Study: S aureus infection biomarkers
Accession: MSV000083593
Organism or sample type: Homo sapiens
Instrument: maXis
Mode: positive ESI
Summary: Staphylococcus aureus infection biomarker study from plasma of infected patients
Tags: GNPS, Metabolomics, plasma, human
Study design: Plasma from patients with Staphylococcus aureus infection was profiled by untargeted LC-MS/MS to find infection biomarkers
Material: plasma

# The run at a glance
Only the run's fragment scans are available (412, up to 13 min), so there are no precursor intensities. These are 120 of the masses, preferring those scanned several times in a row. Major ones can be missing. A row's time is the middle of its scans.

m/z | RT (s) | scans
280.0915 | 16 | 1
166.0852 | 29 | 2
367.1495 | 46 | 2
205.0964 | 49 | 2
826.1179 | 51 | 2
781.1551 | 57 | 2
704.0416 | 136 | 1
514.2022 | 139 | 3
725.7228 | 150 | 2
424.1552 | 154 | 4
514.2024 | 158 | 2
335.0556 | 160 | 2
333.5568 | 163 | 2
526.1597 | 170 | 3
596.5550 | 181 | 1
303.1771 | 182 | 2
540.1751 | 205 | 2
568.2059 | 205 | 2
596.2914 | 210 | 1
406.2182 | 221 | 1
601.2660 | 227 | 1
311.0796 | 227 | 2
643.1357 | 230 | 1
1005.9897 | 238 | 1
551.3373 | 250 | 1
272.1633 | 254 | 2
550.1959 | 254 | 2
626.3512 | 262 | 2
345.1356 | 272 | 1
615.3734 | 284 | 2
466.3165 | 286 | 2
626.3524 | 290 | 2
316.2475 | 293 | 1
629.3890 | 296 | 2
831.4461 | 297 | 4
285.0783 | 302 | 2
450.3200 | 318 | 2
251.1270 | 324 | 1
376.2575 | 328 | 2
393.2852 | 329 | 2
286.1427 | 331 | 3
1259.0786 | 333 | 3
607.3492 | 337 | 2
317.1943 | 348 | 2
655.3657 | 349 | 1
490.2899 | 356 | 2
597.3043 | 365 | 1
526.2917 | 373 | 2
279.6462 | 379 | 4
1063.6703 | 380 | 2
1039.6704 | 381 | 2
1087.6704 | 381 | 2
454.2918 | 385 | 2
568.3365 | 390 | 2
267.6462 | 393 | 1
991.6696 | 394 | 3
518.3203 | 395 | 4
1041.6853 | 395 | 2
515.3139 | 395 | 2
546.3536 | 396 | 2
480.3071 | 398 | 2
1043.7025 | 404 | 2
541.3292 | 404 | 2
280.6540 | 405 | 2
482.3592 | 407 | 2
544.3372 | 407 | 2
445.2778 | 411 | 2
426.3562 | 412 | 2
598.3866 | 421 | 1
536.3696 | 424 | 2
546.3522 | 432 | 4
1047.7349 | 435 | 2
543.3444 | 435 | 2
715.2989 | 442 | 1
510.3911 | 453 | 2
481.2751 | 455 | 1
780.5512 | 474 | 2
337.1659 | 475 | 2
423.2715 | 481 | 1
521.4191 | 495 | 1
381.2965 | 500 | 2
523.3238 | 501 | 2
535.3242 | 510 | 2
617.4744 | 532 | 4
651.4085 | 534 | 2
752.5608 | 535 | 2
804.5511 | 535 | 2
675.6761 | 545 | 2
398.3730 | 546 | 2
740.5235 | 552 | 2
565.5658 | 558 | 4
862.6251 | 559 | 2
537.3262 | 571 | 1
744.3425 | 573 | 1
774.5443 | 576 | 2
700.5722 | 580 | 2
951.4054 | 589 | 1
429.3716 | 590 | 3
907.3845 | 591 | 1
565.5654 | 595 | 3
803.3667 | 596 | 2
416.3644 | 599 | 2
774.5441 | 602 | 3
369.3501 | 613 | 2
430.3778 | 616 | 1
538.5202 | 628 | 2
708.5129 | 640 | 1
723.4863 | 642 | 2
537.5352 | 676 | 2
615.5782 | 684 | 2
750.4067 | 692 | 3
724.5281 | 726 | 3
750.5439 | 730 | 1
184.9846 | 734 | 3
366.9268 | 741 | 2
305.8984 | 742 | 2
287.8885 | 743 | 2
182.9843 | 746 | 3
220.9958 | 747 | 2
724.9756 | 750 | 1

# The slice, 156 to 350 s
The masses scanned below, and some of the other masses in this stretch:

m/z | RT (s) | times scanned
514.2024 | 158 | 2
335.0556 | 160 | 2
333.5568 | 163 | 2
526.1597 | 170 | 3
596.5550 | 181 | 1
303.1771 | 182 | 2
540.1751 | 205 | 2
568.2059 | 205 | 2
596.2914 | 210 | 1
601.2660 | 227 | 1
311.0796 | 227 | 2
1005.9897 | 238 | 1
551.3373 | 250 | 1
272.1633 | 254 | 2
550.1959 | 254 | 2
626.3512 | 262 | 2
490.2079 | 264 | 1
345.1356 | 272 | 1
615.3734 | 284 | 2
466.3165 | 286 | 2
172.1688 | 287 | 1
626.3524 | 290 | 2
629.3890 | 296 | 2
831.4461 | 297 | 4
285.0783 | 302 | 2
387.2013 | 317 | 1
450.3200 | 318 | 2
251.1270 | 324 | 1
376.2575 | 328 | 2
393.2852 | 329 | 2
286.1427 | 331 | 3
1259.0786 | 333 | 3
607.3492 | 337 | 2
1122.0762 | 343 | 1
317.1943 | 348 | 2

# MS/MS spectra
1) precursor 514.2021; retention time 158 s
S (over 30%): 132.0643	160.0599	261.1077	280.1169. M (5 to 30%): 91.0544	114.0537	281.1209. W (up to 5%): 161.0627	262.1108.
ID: [M+H]+ of C22H31N3O11, probably O=C(O)CN(CCN(CC(=O)O)CC(=O)O)CCN(CC(=O)O)C(COCc1ccccc1)C(=O)O. Likely class: Carboxylic acids and derivatives.
Peak assignments: 91.0544 C7H7+ benzyl/tropylium; 114.0537 C5H8NO2+; 132.0643 C5H10NO3+; 160.0599 C6H10NO4+ (piece *CCN(CC(=O)O)CC(=O)O); 261.1077 C10H17N2O6+ (piece *CCN(CCN(CC(=O)O)CC(=O)O)CC(=O)O); 280.1169 C14H18NO5+ (piece *CCN(CC(=O)O)C(COCc1ccccc1)C(=O)O)
Possible structures for C22H31N3O11 [M+H]+ (probability): O=C(O)CN(CCN(CC(=O)O)CC(=O)O)CCN(CC(=O)O)C(COCc1ccccc1)C(=O)O: 73%; none of these: 27%

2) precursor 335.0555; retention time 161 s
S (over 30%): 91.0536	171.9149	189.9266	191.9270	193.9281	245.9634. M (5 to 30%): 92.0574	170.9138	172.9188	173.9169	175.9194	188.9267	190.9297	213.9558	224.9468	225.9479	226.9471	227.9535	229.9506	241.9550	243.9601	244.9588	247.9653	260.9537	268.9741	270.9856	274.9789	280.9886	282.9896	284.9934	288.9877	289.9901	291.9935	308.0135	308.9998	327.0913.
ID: Likely inorganic or metal-containing ion.

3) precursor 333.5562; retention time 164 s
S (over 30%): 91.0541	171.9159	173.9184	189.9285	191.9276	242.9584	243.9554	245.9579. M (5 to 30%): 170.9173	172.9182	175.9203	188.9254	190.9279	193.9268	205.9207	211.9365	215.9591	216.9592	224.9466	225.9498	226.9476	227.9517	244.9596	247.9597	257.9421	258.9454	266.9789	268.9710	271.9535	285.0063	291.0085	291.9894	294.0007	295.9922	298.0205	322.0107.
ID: Likely inorganic or metal-containing ion.

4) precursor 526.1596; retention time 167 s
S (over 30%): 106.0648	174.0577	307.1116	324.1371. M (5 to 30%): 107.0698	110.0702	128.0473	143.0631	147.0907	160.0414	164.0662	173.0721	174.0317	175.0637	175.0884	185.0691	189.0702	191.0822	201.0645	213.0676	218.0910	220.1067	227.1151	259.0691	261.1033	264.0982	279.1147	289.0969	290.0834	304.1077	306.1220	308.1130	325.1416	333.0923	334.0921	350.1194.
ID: Fragments with one fitting formula: 147.0907 C9H11N2+, 106.0648 C7H8N+. Formula: undetermined. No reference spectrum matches.

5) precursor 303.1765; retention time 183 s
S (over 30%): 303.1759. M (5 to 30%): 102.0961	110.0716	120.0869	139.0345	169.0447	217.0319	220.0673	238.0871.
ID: Best ion formula, uncertain: C14H24N4NaO2+. A better scan would help confirm this.

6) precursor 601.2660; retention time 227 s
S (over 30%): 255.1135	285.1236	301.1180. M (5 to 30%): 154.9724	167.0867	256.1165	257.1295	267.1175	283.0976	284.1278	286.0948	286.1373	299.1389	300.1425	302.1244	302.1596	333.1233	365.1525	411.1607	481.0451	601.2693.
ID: Ion C33H37N4O7+, likely [M+H]+ of C33H36N4O7; structure open. Likely class: Tetrapyrroles and derivatives.
Peak assignments: 255.1135 C20H15+; 257.1295 C20H17+; 284.1278 C17H18NO3+; 286.0948 C18H12N3O+; 286.1373 C12H20N3O5+; 300.1425 C14H22NO6+; 301.1180 C16H17N2O4+; 302.1596 C14H24NO6+; 365.1525 C26H21O2+; 601.2693 precursor

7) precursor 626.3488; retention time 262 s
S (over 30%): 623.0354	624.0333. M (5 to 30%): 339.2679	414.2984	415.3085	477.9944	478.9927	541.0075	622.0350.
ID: Ion C32H52NO11+, likely [M+H]+ of C32H51NO11; structure open. Some main peaks are unassigned, so the spectrum may be mixed.

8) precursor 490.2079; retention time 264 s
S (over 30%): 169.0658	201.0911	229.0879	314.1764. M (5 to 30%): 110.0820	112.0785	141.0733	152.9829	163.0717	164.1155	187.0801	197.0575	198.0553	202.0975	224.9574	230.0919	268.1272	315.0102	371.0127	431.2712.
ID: Best ion formula, uncertain: C25H32NO9+. A better scan would help confirm this.

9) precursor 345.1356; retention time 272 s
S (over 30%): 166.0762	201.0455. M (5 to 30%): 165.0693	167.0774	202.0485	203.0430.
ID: [M+H]+ of C19H21ClN2O2, probably De(carboxymethoxy) cetirizine acetic acid, O=C(O)CN1CCN(C(c2ccccc2)c2ccc(Cl)cc2)CC1. Likely class: Benzene and substituted derivatives.
Peak assignments: 165.0693 C13H9+; 201.0455 C13H10Cl+ (piece *C(c1ccccc1)c1ccc(Cl)cc1)
Possible structures for C19H21ClN2O2 [M+H]+ (probability): De(carboxymethoxy) cetirizine acetic acid, O=C(O)CN1CCN(C(c2ccccc2)c2ccc(Cl)cc2)CC1: 78%; none of these: 22%

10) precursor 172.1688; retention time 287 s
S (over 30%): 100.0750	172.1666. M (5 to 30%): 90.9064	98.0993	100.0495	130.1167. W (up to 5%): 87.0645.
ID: Ion C10H22NO+, likely [M+H]+ of C10H21NO; structure open.
Peak assignments: 100.0750 C5H10NO+; 172.1666 precursor
Possible structures (probability): WS-23, CNC(=O)C(C)(C(C)C)C(C)C as [M+H]+: 41%; 4,4-dipropylmorpholin-4-ium, CCC[N+]1(CCC)CCOCC1 as [M]+: 8%; none of these: 51%

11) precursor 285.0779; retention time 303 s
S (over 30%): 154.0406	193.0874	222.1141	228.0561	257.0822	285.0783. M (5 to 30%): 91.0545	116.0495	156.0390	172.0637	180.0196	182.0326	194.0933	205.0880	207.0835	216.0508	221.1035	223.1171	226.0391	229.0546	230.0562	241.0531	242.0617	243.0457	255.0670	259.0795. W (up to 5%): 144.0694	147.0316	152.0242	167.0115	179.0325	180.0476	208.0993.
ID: Ion C16H14ClN2O+, likely [M+H]+ of C16H13ClN2O; structure open. Likely class: Benzodiazepines.
Peak assignments: 91.0545 C7H7+; 116.0495 C8H6N+; 147.0316 C5H8ClN2O+; 152.0242 C8H7ClN+; 154.0406 C8H9ClN+; 180.0196 C9H7ClNO+; 226.0391 C14H9ClN+; 228.0561 C14H11ClN+; 241.0531 C14H10ClN2+; 255.0670 C15H12ClN2+; 257.0822 C15H14ClN2+; 285.0783 precursor

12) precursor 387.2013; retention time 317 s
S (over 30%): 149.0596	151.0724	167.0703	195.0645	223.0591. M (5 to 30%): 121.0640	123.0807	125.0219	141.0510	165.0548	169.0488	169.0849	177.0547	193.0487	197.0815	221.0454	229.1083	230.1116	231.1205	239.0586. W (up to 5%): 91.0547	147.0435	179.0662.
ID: Fragments with one fitting formula: 123.0807 C8H11O+. Ranked ion formulas (unconfirmed): C20H27N4O4+ 0.26. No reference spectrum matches.

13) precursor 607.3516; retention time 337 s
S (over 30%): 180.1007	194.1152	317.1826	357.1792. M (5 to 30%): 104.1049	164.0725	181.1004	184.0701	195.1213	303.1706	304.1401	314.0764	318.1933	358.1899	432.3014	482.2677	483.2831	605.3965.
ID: Ion C34H47N4O6+, likely [M+H]+ of C34H46N4O6; structure open. Likely class: Tetrapyrroles and derivatives.
Peak assignments: 180.1007 C10H14NO2+; 181.1004 C14H13+; 314.0764 C15H12N3O5+; 318.1933 C21H24N3+; 357.1792 C20H25N2O4+; 358.1899 C23H24N3O+; 482.2677 C32H36NO3+

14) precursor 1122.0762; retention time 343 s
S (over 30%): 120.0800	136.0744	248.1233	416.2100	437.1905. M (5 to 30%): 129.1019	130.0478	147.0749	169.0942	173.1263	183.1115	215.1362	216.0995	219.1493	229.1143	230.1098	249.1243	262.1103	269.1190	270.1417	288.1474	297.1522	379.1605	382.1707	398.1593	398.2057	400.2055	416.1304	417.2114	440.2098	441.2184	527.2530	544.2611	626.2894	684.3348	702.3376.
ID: Fragments with one fitting formula: 147.0749 C5H11N2O3+, 120.0800 C8H10N+. Formula: undetermined. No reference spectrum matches.

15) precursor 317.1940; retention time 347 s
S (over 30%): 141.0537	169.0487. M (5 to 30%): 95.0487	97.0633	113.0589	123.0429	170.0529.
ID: Ion C16H29O6+, likely [M+H]+ of C16H28O6; structure open.
Peak assignments: 95.0487 C6H7O+; 97.0633 C6H9O+; 113.0589 C6H9O2+; 123.0429 C7H7O2+; 141.0537 C7H9O3+; 169.0487 C8H9O4+

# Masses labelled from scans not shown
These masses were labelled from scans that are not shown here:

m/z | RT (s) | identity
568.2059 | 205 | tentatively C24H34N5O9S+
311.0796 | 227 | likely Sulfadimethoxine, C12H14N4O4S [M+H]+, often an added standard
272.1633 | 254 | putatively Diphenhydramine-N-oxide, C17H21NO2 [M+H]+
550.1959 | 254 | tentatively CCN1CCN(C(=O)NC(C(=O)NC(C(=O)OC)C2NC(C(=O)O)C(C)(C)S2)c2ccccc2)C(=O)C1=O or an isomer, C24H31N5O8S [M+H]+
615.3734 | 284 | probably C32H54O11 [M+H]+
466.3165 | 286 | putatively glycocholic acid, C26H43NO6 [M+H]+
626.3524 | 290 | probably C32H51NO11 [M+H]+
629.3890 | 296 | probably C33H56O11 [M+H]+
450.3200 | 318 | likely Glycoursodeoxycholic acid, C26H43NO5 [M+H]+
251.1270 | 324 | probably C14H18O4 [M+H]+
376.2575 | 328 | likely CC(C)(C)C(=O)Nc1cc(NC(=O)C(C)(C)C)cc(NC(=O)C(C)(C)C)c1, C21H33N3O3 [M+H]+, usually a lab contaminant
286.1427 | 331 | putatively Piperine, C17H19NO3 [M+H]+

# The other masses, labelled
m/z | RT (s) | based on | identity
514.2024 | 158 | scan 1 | likely O=C(O)CN(CCN(CC(=O)O)CC(=O)O)CCN(CC(=O)O)C(COCc1ccccc1)C(=O)O, C22H31N3O11 [M+H]+
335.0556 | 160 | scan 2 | probably an inorganic or metal-containing ion
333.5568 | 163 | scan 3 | probably an inorganic or metal-containing ion
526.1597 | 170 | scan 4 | unassigned
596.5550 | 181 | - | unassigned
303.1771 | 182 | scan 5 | tentatively C14H24N4NaO2+
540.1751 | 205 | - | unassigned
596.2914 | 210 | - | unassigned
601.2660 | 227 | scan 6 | probably C33H36N4O7 [M+H]+
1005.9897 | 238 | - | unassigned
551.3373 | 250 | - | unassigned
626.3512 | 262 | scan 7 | probably C32H51NO11 [M+H]+ (the spectrum may be mixed)
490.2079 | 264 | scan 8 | tentatively C25H32NO9+
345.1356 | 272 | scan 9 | likely De(carboxymethoxy) cetirizine acetic acid, C19H21ClN2O2 [M+H]+
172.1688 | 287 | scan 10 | probably C10H21NO [M+H]+
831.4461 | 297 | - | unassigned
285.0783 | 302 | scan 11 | probably C16H13ClN2O [M+H]+
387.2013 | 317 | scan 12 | unassigned
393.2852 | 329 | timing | probably [M+NH4]+ of the molecule that gives 376.2575 (C21H33N3O3), usually a lab contaminant
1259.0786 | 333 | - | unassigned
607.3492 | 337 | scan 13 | probably C34H46N4O6 [M+H]+
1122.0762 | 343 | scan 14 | unassigned
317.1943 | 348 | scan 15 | probably C16H28O6 [M+H]+

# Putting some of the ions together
- At 328 s, 2 masses probably come from one molecule, likely CC(C)(C)C(=O)Nc1cc(NC(=O)C(C)(C)C)cc(NC(=O)C(C)(C)C)c1 (C21H33N3O3), usually a lab contaminant: 376.2575 [M+H]+ and 393.2852 [M+NH4]+.